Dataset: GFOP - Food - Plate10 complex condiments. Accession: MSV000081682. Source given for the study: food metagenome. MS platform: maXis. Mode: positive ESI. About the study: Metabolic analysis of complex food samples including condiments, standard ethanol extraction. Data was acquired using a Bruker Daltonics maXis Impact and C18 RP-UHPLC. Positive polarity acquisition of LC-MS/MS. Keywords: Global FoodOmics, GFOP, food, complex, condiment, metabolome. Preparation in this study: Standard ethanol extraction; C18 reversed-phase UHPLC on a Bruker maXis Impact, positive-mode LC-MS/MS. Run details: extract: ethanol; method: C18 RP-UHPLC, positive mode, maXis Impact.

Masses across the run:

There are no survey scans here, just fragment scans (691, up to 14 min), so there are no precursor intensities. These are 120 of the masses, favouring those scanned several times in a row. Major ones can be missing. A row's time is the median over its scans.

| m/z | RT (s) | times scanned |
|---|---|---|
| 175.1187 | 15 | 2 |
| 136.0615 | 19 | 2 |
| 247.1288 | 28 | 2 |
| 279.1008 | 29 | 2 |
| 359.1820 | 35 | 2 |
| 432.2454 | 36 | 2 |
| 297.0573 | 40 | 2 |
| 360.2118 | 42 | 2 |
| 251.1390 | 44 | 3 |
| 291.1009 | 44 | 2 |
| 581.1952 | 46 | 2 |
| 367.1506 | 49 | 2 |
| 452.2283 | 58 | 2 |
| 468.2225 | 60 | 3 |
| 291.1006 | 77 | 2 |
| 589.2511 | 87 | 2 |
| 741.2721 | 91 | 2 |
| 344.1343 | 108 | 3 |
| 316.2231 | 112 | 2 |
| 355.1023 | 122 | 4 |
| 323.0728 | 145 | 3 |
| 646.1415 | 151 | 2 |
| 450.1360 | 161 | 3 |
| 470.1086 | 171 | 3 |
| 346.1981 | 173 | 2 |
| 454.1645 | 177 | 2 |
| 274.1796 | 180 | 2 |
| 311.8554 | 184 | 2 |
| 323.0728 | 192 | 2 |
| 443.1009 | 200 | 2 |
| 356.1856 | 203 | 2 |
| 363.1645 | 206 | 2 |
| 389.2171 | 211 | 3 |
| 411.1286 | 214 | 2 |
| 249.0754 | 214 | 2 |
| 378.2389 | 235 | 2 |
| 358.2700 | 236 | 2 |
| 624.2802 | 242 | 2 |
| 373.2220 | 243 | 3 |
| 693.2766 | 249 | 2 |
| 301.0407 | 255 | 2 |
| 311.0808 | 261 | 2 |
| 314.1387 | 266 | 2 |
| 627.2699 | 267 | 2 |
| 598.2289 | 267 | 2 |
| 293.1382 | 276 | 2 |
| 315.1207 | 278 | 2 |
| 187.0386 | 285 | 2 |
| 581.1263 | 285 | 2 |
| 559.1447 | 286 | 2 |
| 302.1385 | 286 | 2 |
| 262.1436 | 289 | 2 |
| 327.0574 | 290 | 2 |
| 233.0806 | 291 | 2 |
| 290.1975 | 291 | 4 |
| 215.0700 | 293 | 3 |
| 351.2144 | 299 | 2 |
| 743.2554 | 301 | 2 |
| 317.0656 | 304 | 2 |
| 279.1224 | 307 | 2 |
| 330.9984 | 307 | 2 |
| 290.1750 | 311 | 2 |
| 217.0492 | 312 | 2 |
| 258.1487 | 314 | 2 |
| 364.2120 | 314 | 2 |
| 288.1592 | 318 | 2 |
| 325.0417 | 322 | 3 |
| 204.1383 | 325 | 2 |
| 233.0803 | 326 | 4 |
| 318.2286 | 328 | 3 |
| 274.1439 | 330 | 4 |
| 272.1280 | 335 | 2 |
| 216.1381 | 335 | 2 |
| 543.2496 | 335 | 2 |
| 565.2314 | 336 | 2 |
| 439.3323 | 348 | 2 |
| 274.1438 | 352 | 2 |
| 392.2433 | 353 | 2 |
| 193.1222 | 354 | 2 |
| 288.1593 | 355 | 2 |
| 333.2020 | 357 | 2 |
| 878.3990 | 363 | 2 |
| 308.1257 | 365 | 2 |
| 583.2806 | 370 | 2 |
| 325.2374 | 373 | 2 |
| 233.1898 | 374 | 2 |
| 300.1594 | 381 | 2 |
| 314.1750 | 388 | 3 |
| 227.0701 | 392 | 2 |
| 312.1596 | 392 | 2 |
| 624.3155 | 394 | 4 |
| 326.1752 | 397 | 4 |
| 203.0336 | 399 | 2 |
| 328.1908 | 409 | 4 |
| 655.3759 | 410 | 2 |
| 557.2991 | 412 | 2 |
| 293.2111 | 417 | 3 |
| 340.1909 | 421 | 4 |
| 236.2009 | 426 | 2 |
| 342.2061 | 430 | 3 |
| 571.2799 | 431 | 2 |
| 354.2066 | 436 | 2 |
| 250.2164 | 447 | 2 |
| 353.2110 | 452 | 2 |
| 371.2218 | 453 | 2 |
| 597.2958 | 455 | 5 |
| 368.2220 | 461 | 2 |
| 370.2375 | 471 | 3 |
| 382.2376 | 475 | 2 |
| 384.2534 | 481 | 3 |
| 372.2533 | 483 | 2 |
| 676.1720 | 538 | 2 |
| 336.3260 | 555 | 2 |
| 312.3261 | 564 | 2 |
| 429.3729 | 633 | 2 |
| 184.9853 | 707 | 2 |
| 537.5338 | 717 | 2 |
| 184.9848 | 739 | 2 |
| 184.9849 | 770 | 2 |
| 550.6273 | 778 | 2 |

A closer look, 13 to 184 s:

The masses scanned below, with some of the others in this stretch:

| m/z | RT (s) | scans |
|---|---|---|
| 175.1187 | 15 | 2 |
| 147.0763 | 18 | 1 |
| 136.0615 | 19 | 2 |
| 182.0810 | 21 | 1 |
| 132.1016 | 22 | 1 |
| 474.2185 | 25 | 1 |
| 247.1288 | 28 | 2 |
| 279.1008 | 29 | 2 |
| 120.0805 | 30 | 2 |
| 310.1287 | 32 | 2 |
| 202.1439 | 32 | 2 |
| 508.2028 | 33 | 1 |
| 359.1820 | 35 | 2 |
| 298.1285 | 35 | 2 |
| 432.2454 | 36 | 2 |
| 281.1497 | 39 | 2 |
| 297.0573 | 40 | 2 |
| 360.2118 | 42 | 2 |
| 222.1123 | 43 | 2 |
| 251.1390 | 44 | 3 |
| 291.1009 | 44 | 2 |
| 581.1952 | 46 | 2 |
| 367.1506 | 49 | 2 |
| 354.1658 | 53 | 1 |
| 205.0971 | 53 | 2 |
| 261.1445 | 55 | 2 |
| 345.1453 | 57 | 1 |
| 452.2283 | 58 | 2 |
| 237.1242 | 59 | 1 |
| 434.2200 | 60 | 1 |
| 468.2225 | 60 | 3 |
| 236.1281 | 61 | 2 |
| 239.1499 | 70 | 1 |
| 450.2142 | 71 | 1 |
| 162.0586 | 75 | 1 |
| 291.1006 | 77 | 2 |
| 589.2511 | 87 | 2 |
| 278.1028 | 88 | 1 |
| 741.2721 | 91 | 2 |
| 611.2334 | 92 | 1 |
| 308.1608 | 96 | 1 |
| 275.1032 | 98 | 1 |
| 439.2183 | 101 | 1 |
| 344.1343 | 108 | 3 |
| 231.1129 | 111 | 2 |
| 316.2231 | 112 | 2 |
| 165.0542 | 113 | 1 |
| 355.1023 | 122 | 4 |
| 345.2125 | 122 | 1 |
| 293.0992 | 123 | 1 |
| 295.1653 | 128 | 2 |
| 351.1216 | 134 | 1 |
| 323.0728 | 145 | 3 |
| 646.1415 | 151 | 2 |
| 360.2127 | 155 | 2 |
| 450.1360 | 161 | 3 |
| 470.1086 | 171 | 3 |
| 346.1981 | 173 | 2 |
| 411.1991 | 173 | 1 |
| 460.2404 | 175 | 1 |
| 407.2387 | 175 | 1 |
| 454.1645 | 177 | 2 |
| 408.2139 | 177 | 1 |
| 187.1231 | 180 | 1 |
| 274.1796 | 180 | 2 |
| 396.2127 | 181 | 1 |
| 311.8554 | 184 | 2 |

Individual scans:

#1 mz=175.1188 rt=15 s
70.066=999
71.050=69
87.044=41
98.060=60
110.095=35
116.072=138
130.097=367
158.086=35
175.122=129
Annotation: [M+H]+ of C6H14N4O2, probably Arginine, NC(N)=NCCCC(N)C(=O)O.

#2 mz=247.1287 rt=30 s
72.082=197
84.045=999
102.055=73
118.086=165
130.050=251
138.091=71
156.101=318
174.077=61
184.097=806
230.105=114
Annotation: Tentatively gamma-glutamylvaline, CC(C)C(NC(=O)CCC(N)C(=O)O)C(=O)O (C10H18N2O5, [M+H]+). Likely class: Carboxylic acids and derivatives.
Possible structures for C10H18N2O5 [M+H]+ (probability):
- 54% gamma-glutamylvaline, CC(C)C(NC(=O)CCC(N)C(=O)O)C(=O)O
- 4% 2-amino-5-[[(1S)-1-carboxybutyl]amino]-5-oxopentanoic acid, CCCC(NC(=O)CCC(N)C(=O)O)C(=O)O
- 3% H-glu-val-oh, CC(C)C(NC(=O)C(N)CCC(=O)O)C(=O)O
- 39% something else
Fragment ions:
- 84.045 C4H6NO+
- 102.055 C4H8NO2+
- 118.086 C5H12NO2+
- 130.050 C5H8NO3+
- 138.091 C8H12NO+
- 156.101 C8H14NO2+ loss of C2H5NO3
- 184.097 C9H14NO3+ loss of CH5NO2

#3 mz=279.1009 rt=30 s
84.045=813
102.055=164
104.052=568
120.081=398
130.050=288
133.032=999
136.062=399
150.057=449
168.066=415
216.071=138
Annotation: [M+H]+ of C10H18N2O5S, probably gamma-Glutamylmethionine, CSCCC(NC(=O)CCC(N)C(=O)O)C(=O)O. Likely class: Carboxylic acids and derivatives.
Possible structures for C10H18N2O5S [M+H]+ (probability):
- 77% gamma-Glutamylmethionine, CSCCC(NC(=O)CCC(N)C(=O)O)C(=O)O
- 23% something else
Fragment ions:
- 84.045 C4H6NO+
- 102.055 C4H8NO2+
- 104.052 C4H10NS+
- 120.081 C8H10N+
- 130.050 C5H8NO3+
- 133.032 C5H9O2S+
- 136.062 C7H8N2O+•
- 150.057 C5H12NO2S+
- 168.066 C8H10NO3+

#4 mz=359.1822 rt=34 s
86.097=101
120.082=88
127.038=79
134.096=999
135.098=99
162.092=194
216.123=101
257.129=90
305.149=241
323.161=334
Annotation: C16H27N2O7+; most likely C16H26N2O7 as [M+H]+. No structure assigned.
Possible structures for C16H26N2O7 [M+H]+ (probability):
- 15% O=Cc1ccc(CO)n1CCCCNCC(=O)C(O)C(O)C(O)CO (in silico)
- 85% something else
Fragment ions:
- 86.097 C5H12N+
- 127.038 C6H7O3+
- 134.096 C9H12N+
- 216.123 C10H18NO4+
- 257.129 C15H17N2O2+
- 305.149 C16H21N2O4+ loss of 3 H2O

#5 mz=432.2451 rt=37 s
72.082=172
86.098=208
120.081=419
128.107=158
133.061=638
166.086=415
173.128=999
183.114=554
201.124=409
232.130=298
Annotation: Best ion formula, uncertain: C18H34N5O7+. This spectrum alone may not be enough to confirm it.
Fragment ions:
- 120.081 C8H10N+
- 128.107 C7H14NO+
- 133.061 C4H9N2O3+
- 166.086 C9H12NO2+
- 173.128 C8H17N2O2+
- 201.124 C9H17N2O3+

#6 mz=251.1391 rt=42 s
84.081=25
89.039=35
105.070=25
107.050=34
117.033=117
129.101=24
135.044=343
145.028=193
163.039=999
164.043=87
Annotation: [M+H]+ of C13H18N2O3, probably Caffeoyl putrescin, NCCCCNC(=O)C=Cc1ccc(O)c(O)c1. Likely class: Cinnamic acids and derivatives.
Possible structures for C13H18N2O3 [M+H]+ (probability):
- 88% Caffeoyl putrescin, NCCCCNC(=O)C=Cc1ccc(O)c(O)c1
- 12% something else
Fragment ions:
- 117.033 C8H5O+
- 135.044 C8H7O2+
- 163.039 C9H7O3+ caffeoyl acylium

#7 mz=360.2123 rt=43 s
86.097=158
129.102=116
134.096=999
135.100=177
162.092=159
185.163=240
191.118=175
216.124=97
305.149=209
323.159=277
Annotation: Low-mass fragments fit 134.096 C9H12N+, 86.097 C5H12N+. Possible markers: 86.097 (leucine or isoleucine immonium). Formula: undetermined. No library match.

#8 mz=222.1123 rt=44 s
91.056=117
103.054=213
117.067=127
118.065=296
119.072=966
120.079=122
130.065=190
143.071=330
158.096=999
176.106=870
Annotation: Tentatively 2-(2-oxopropylamino)-3-phenylpropanoic acid, CC(=O)CNC(Cc1ccccc1)C(=O)O (C12H15NO3, [M+H]+). Likely class: Carboxylic acids and derivatives.
Possible structures for C12H15NO3 [M+H]+ (probability):
- 62% 2-(2-oxopropylamino)-3-phenylpropanoic acid, CC(=O)CNC(Cc1ccccc1)C(=O)O
- 38% something else
Fragment ions:
- 103.054 C8H7+
- 118.065 C8H8N+
- 119.072 C8H9N+•
- 130.065 C9H8N+ loss of C3H8O3
- 158.096 C11H12N+ loss of CH2O2 + H2O
- 176.106 C11H14NO+ loss of CH2O2

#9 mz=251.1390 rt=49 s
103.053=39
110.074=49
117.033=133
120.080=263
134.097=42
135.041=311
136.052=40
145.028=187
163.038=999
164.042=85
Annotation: [M+H]+ of C13H18N2O3, probably Caffeoyl putrescin, NCCCCNC(=O)C=Cc1ccc(O)c(O)c1.
Possible structures for C13H18N2O3 [M+H]+ (probability):
- 85% Caffeoyl putrescin, NCCCCNC(=O)C=Cc1ccc(O)c(O)c1
- 15% something else
Fragment ions:
- 117.033 C8H5O+
- 120.080 C8H10N+
- 134.097 C9H12N+
- 163.038 C9H7O3+ caffeoyl acylium

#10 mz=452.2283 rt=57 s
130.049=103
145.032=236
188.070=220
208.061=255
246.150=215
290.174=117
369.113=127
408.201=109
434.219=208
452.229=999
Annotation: Precursor loses C6H10O5 to 290.174. Low-mass fragments fit 130.049 C5H8NO3+. Formula: undetermined. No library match.

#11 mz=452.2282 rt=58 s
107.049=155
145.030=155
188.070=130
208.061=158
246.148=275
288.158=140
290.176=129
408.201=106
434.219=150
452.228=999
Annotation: Precursor loses C6H10O5 to 290.176. Low-mass fragments fit 107.049 C7H7O+. Formula: undetermined. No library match.

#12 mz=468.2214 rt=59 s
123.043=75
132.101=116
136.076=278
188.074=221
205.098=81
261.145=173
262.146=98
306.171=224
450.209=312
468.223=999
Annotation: Precursor loses H2O to 450.209. Low-mass fragments fit 136.076 C8H10NO+, 132.101 C6H14NO2+. Possible markers: 136.076 (tyrosine immonium). Formula: undetermined. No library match.

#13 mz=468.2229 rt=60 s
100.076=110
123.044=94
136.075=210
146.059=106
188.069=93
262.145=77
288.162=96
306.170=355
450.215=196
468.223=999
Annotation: Precursor loses C6H10O5 to 306.170. Low-mass fragments fit 136.075 C8H10NO+, 123.044 C7H7O2+. Possible markers: 136.075 (tyrosine immonium). Formula: undetermined. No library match.

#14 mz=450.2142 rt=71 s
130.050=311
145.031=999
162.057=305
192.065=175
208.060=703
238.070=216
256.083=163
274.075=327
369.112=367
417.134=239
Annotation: Low-mass fragments fit 130.050 C5H8NO3+. Formula: undetermined. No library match.

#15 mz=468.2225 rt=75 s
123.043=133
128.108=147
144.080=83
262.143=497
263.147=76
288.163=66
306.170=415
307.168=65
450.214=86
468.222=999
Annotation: Precursor loses C6H10O5 to 306.170. Low-mass fragments fit 144.080 C10H10N+. Formula: undetermined. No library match.

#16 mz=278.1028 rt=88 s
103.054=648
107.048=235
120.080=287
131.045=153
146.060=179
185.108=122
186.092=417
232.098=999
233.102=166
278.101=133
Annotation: Precursor loses CH2O2 to 232.098, C5H8O4 to 146.060. Low-mass fragments fit 103.054 C8H7+. Formula: undetermined. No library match.

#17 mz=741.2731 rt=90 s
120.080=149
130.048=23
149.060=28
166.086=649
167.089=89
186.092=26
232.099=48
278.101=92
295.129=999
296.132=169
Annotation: Low-mass fragments fit 166.086 C9H12NO2+, 120.080 C8H10N+. Formula: undetermined. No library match.

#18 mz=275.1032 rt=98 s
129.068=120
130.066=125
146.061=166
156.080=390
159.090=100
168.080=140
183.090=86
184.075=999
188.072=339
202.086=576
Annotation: Precursor loses C5H7NO3 to 146.061. Low-mass fragments fit 156.080 C11H10N+. Formula candidates: C14H15N2O4+, score 0.24. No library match.

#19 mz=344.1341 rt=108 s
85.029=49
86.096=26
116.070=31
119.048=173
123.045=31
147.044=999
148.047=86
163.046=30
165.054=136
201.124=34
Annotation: [M+NH4]+ of C15H18O8; a weak lead is Coumaroyl Hexoside, O=C(C=Cc1ccc(O)cc1)OC1OC(CO)C(O)C(O)C1O or something close to it. Likely class: Cinnamic acids and derivatives.
Fragment ions:
- 85.029 C4H5O2+
- 119.048 C8H7O+
- 147.044 C9H7O2+
- 165.054 C9H9O3+

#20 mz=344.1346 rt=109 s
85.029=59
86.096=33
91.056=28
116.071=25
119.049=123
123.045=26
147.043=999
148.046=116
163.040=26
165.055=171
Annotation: [M+NH4]+ of C15H18O8; a weak lead is Coumaroyl Hexoside, O=C(C=Cc1ccc(O)cc1)OC1OC(CO)C(O)C(O)C1O or something close to it. Likely class: Cinnamic acids and derivatives.
Fragment ions:
- 85.029 C4H5O2+
- 119.049 C8H7O+
- 147.043 C9H7O2+
- 165.055 C9H9O3+

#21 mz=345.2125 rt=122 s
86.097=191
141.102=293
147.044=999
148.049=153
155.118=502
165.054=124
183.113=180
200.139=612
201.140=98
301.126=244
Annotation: Best ion formula, uncertain: C15H29N4O5+. This spectrum alone may not be enough to confirm it.
Fragment ions:
- 86.097 C5H12N+
- 141.102 C7H13N2O+
- 147.044 C9H7O2+
- 155.118 C8H15N2O+
- 165.054 C9H9O3+
- 183.113 C9H15N2O2+
- 200.139 C9H18N3O2+

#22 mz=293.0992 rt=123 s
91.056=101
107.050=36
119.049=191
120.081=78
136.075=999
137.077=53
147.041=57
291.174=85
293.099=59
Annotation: Low-mass fragments fit 136.075 C8H10NO+. Possible markers: 136.075 (tyrosine immonium). Formula: undetermined. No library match.

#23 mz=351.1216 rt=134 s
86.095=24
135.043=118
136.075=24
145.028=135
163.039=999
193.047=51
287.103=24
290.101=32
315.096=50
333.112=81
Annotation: Formula candidates: C15H20N4O4P+, score 0.22; C16H20ClN4O3+, score 0.18. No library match.

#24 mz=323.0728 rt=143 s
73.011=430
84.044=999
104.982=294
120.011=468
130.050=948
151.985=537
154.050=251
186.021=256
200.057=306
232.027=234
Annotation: Tentatively gamma-glutamyl-S-allylmercaptocysteine, C=CCSSCC(NC(=O)CCC(N)C(=O)O)C(=O)O (C11H18N2O5S2, [M+H]+). Likely class: Carboxylic acids and derivatives.
Possible structures for C11H18N2O5S2 [M+H]+ (probability):
- 67% gamma-glutamyl-S-allylmercaptocysteine, C=CCSSCC(NC(=O)CCC(N)C(=O)O)C(=O)O
- 33% something else
Fragment ions:
- 73.011 C3H5S+
- 84.044 C4H6NO+
- 120.011 C3H6NO2S+
- 130.050 C5H8NO3+
- 154.050 C7H8NO3+
- 186.021 C7H8NO3S+
- 200.057 C5H14NO5S+
- 232.027 C8H10NO5S+ loss of C3H9NS

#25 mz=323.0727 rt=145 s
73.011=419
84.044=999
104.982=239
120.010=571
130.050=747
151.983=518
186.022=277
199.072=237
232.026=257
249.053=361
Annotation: Tentatively gamma-glutamyl-S-allylmercaptocysteine, C=CCSSCC(NC(=O)CCC(N)C(=O)O)C(=O)O (C11H18N2O5S2, [M+H]+). Likely class: Carboxylic acids and derivatives.
Possible structures for C11H18N2O5S2 [M+H]+ (probability):
- 68% gamma-glutamyl-S-allylmercaptocysteine, C=CCSSCC(NC(=O)CCC(N)C(=O)O)C(=O)O
- 32% something else
Fragment ions:
- 73.011 C3H5S+
- 84.044 C4H6NO+
- 120.010 C3H6NO2S+
- 130.050 C5H8NO3+
- 151.983 C3H6NO2S2+
- 186.022 C7H8NO3S+
- 199.072 C8H11N2O4+
- 232.026 C8H10NO5S+ loss of C3H9NS
- 249.053 C8H13N2O5S+ loss of C3H6S

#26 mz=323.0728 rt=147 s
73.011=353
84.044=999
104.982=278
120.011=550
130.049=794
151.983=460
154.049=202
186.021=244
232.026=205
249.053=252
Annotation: Tentatively gamma-glutamyl-S-allylmercaptocysteine, C=CCSSCC(NC(=O)CCC(N)C(=O)O)C(=O)O (C11H18N2O5S2, [M+H]+). Likely class: Carboxylic acids and derivatives.
Possible structures for C11H18N2O5S2 [M+H]+ (probability):
- 68% gamma-glutamyl-S-allylmercaptocysteine, C=CCSSCC(NC(=O)CCC(N)C(=O)O)C(=O)O
- 32% something else
Fragment ions:
- 73.011 C3H5S+
- 84.044 C4H6NO+
- 120.011 C3H6NO2S+
- 130.049 C5H8NO3+
- 151.983 C3H6NO2S2+
- 154.049 C7H8NO3+
- 186.021 C7H8NO3S+
- 232.026 C8H10NO5S+ loss of C3H9NS
- 249.053 C8H13N2O5S+ loss of C3H6S

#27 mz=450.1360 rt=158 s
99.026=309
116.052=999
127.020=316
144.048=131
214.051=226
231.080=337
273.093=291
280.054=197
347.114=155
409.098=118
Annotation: [M+H]+ of C17H27N3O7S2; a weak lead is CC=CSCC(NC(=O)CCC(N)C(=O)O)C(=O)NC(CS(=O)C=CC)C(=O)O or something close to it.
Fragment ions:
- 99.026 C5H7S+
- 116.052 C5H10NS+
- 127.020 C6H7OS+
- 144.048 C6H10NOS+
- 273.093 C8H21N2O4S2+

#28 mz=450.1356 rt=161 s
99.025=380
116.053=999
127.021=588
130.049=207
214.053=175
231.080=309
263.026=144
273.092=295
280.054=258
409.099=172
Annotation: [M+H]+ of C17H27N3O7S2; a weak lead is CC=CSCC(NC(=O)CCC(N)C(=O)O)C(=O)NC(CS(=O)C=CC)C(=O)O or something close to it. Likely class: Carboxylic acids and derivatives.
Fragment ions:
- 99.025 C5H7S+
- 116.053 C5H10NS+
- 127.021 C6H7OS+
- 130.049 C5H8NO3+
- 214.053 C9H12NO3S+

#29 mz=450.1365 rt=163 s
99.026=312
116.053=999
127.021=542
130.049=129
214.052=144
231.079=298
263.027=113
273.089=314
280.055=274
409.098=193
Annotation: [M+H]+ of C17H27N3O7S2; a weak lead is CC=CSCC(NC(=O)CCC(N)C(=O)O)C(=O)NC(CS(=O)C=CC)C(=O)O or something close to it. Likely class: Carboxylic acids and derivatives.
Fragment ions:
- 99.026 C5H7S+
- 116.053 C5H10NS+
- 127.021 C6H7OS+
- 130.049 C5H8NO3+
- 214.052 C9H12NO3S+
- 263.027 C9H13NO4S2+•
- 273.089 C11H17N2O4S+

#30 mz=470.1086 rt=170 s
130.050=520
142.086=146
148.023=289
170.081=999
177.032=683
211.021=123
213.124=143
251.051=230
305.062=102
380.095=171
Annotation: Low-mass fragments fit 170.081 C8H12NO3+, 142.086 C7H12NO2+, 130.050 C5H8NO3+. Formula: undetermined. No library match.

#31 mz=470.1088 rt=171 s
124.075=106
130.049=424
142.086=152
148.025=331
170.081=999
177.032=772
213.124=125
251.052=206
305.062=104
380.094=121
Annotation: Low-mass fragments fit 170.081 C8H12NO3+, 142.086 C7H12NO2+, 130.049 C5H8NO3+. Formula: undetermined. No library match.

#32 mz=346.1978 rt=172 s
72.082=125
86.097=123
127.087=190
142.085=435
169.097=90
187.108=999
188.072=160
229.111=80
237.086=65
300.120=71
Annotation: Low-mass fragments fit 169.097 C8H13N2O2+, 86.097 C5H12N+. Formula: undetermined. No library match.

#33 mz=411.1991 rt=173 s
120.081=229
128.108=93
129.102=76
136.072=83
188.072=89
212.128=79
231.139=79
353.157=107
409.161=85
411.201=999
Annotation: Low-mass fragments fit 129.102 C6H13N2O+. Formula: undetermined. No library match.

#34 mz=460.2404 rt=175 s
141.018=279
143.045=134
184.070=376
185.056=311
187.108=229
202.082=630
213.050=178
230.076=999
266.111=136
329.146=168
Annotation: Low-mass fragments fit 143.045 C5H7N2O3+, 141.018 C6H5O4+. Formula: undetermined. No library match.

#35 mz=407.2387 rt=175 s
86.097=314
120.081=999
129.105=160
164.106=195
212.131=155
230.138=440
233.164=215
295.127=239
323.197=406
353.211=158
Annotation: Low-mass fragments fit 164.106 C10H14NO+, 120.081 C8H10N+. Possible markers: 120.081 (phenylalanine immonium). Formula: undetermined. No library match.

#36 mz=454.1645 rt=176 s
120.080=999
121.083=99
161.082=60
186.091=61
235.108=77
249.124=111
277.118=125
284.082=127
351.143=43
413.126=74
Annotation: C20H28N3O7S+; most likely C20H27N3O7S as [M+H]+. No structure assigned. Likely class: Carboxylic acids and derivatives.
Possible structures for C20H27N3O7S [M+H]+ (probability):
- 16% C=CC[S+]([O-])CC(NC(=O)C(Cc1ccccc1)NC(=O)CCC(N)C(=O)O)C(=O)O (in silico)
- 84% something else
Fragment ions:
- 120.080 C8H10N+
- 186.091 C12H12NO+
- 235.108 C12H15N2O3+
- 249.124 C13H17N2O3+
- 277.118 C14H17N2O4+
- 284.082 C12H16N2O4S+•
- 351.143 C18H23O7+

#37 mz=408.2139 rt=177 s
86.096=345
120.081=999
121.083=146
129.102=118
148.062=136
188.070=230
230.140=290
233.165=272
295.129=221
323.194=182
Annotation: Low-mass fragments fit 129.102 C6H13N2O+, 120.081 C8H10N+, 86.096 C5H12N+. Possible markers: 120.081 (phenylalanine immonium), 86.096 (leucine or isoleucine immonium). Formula: undetermined. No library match.

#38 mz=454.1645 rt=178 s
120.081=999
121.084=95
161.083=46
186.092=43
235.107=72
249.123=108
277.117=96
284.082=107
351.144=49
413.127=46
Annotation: C20H28N3O7S+; most likely C20H27N3O7S as [M+H]+. No structure assigned. Likely class: Carboxylic acids and derivatives.
Possible structures for C20H27N3O7S [M+H]+ (probability):
- 16% C=CC[S+]([O-])CC(NC(=O)C(Cc1ccccc1)NC(=O)CCC(N)C(=O)O)C(=O)O (in silico)
- 84% something else
Fragment ions:
- 120.081 C8H10N+
- 235.107 C12H15N2O3+
- 249.123 C13H17N2O3+
- 277.117 C14H17N2O4+
- 284.082 C12H16N2O4S+•
- 351.144 C18H23O7+

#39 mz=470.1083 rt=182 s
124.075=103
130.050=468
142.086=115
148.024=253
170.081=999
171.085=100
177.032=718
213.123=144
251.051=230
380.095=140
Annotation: Low-mass fragments fit 170.081 C8H12NO3+, 142.086 C7H12NO2+, 130.050 C5H8NO3+, 124.075 C7H10NO+. Formula: undetermined. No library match.

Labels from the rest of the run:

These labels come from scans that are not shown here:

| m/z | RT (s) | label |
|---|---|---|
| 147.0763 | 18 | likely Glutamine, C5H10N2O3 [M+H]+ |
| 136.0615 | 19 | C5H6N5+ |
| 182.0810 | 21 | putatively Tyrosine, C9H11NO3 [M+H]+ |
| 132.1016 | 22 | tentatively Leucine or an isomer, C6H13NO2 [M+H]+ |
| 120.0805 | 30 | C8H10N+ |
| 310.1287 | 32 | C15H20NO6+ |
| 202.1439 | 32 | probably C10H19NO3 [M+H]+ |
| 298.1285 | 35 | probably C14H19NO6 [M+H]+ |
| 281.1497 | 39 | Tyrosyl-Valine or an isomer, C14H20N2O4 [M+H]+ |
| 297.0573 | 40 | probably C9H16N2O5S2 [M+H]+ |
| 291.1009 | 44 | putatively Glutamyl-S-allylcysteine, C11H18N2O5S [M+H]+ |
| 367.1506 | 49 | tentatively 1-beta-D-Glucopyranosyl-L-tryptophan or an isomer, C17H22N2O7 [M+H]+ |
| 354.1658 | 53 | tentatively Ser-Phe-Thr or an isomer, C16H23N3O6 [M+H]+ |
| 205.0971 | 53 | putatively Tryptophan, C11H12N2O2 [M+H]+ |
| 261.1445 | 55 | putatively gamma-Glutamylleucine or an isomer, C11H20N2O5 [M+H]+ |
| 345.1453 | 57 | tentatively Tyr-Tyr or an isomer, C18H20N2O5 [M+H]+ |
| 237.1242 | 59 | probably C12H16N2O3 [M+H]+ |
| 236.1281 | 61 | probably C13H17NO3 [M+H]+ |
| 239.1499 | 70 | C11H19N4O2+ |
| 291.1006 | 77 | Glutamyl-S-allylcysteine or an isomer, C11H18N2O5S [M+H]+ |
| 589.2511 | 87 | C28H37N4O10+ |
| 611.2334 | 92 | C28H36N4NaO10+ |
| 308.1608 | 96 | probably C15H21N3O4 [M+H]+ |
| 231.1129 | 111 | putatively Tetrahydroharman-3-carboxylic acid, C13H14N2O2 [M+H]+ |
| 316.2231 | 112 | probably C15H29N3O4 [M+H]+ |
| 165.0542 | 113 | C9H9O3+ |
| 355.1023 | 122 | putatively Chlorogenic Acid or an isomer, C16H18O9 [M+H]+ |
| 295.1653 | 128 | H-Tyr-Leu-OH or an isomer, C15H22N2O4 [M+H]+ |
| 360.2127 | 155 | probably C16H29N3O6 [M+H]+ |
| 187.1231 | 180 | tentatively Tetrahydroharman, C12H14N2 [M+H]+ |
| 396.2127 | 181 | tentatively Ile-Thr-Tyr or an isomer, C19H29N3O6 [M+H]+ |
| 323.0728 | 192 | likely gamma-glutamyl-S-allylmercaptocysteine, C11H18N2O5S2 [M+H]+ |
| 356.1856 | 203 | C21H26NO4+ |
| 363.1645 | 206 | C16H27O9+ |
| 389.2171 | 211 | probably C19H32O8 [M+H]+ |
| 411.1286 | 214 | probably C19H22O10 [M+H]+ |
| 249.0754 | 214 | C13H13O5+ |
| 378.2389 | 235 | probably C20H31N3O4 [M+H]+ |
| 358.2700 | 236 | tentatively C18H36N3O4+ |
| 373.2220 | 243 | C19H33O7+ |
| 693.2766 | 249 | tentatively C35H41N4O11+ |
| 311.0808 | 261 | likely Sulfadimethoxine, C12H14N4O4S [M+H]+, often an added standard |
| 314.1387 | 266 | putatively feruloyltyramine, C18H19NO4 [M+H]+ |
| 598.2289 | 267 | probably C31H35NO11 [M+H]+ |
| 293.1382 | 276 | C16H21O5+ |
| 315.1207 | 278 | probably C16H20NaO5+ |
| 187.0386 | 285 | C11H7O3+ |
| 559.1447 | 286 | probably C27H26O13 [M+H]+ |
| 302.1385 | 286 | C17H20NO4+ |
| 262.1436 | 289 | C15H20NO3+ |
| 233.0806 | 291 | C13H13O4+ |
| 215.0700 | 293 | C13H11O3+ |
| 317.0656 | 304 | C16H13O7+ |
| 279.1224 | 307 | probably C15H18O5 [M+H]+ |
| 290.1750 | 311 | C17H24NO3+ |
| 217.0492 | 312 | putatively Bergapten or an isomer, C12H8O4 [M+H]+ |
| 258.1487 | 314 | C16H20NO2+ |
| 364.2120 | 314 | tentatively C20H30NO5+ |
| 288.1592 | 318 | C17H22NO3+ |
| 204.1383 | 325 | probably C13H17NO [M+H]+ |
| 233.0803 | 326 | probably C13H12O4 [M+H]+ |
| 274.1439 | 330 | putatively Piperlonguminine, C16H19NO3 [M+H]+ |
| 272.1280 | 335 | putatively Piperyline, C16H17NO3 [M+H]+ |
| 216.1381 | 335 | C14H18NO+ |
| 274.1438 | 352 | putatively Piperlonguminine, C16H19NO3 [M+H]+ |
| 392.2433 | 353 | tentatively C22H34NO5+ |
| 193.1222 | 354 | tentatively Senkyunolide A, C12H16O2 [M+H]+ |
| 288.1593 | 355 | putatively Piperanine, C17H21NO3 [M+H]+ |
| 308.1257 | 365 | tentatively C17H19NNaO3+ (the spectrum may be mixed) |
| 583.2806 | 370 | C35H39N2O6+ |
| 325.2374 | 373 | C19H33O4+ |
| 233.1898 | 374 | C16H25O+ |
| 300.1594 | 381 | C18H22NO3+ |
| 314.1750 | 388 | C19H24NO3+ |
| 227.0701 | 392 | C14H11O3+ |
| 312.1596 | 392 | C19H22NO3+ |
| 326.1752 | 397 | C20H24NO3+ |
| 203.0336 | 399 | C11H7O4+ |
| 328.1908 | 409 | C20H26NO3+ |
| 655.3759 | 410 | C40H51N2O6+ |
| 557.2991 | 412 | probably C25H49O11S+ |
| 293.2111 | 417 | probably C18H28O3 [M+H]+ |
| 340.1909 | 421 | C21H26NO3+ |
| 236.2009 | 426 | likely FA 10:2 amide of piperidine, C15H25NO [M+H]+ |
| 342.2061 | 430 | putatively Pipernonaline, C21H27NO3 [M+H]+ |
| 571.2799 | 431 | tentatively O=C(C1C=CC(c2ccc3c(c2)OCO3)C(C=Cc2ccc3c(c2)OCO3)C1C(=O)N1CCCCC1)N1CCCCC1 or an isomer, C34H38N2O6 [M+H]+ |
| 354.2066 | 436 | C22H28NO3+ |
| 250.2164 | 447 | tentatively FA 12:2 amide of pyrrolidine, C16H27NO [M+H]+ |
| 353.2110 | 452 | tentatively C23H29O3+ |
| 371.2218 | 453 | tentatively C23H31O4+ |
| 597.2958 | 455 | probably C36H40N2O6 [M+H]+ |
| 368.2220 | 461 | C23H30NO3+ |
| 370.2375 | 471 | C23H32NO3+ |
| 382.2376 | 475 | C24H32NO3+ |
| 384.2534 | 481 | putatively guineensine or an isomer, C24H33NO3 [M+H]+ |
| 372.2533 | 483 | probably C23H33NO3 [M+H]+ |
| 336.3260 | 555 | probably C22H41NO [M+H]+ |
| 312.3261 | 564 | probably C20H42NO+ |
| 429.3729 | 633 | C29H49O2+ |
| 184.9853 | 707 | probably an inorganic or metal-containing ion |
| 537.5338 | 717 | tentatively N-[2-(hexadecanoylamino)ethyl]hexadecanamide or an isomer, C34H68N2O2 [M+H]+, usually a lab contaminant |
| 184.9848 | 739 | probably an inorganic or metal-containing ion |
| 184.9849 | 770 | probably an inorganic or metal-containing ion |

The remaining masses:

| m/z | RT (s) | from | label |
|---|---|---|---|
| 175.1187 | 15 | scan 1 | likely Arginine, C6H14N4O2 [M+H]+ |
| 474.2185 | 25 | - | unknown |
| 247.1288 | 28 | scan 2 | tentatively gamma-glutamylvaline, C10H18N2O5 [M+H]+ |
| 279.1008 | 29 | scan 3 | likely gamma-Glutamylmethionine, C10H18N2O5S [M+H]+ |
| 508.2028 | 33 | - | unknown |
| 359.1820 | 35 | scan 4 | probably C16H26N2O7 [M+H]+ |
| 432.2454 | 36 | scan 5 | tentatively C18H34N5O7+ |
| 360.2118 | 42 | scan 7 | unknown |
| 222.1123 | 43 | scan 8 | tentatively 2-(2-oxopropylamino)-3-phenylpropanoic acid, C12H15NO3 [M+H]+ |
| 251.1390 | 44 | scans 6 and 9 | likely Caffeoyl putrescin, C13H18N2O3 [M+H]+ |
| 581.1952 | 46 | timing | probably [2M+H]+ of the molecule that gives 291.1009 (putatively Glutamyl-S-allylcysteine) |
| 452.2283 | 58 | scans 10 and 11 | unknown |
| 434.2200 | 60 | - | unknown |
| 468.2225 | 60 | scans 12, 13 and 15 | unknown |
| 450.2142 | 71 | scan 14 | unknown |
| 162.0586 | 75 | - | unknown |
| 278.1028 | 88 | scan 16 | unknown |
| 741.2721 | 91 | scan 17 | unknown |
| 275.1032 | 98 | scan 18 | unknown |
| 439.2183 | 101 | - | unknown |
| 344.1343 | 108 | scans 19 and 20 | tentatively Coumaroyl Hexoside or an isomer, C15H18O8 [M+NH4]+ |
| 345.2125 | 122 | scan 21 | tentatively C15H29N4O5+ |
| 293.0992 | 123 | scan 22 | unknown |
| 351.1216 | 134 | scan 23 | unknown |
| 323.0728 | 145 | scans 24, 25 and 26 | tentatively gamma-glutamyl-S-allylmercaptocysteine, C11H18N2O5S2 [M+H]+ |
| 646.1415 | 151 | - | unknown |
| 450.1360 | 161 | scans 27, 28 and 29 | tentatively CC=CSCC(NC(=O)CCC(N)C(=O)O)C(=O)NC(CS(=O)C=CC)C(=O)O or an isomer, C17H27N3O7S2 [M+H]+ |
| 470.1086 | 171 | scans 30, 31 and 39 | unknown |
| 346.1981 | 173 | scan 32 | unknown |
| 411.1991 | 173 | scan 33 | unknown |
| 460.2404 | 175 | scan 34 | unknown |
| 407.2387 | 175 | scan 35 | unknown |
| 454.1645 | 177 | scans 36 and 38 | probably C20H27N3O7S [M+H]+ |
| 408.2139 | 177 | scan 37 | unknown |
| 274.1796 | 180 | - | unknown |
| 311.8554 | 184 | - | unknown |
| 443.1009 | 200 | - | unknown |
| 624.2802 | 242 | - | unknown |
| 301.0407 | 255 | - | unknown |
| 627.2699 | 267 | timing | probably [2M+H]+ of the molecule that gives 314.1387 (putatively feruloyltyramine) |
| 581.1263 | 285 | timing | probably [M+Na]+ of the molecule that gives 559.1447 (C27H26O13) |
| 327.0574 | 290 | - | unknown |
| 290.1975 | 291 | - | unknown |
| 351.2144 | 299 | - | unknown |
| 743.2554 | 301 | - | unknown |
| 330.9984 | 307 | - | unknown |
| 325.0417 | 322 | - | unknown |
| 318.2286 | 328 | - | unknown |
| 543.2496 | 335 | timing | probably [2M+H]+ of the molecule that gives 272.1280 (putatively Piperyline) |
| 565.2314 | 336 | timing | probably [2M+Na]+ of the molecule that gives 272.1280 (putatively Piperyline) |
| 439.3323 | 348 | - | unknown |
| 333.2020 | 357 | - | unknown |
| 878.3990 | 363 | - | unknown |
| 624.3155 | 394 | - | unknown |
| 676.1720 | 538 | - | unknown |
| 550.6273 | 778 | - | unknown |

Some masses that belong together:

- At 44 s, 2 masses probably come from one molecule, putatively Glutamyl-S-allylcysteine (C11H18N2O5S): 291.1009 [M+H]+ and 581.1952 [2M+H]+.
- At 266 s, 2 masses probably come from one molecule, putatively feruloyltyramine (C18H19NO4): 314.1387 [M+H]+ and 627.2699 [2M+H]+.
- At 286 s, 2 masses probably come from one molecule, C27H26O13: 559.1447 [M+H]+ and 581.1263 [M+Na]+.
- At 335 s, 3 masses probably come from one molecule, putatively Piperyline (C16H17NO3): 272.1280 [M+H]+, 543.2496 [2M+H]+ and 565.2314 [2M+Na]+.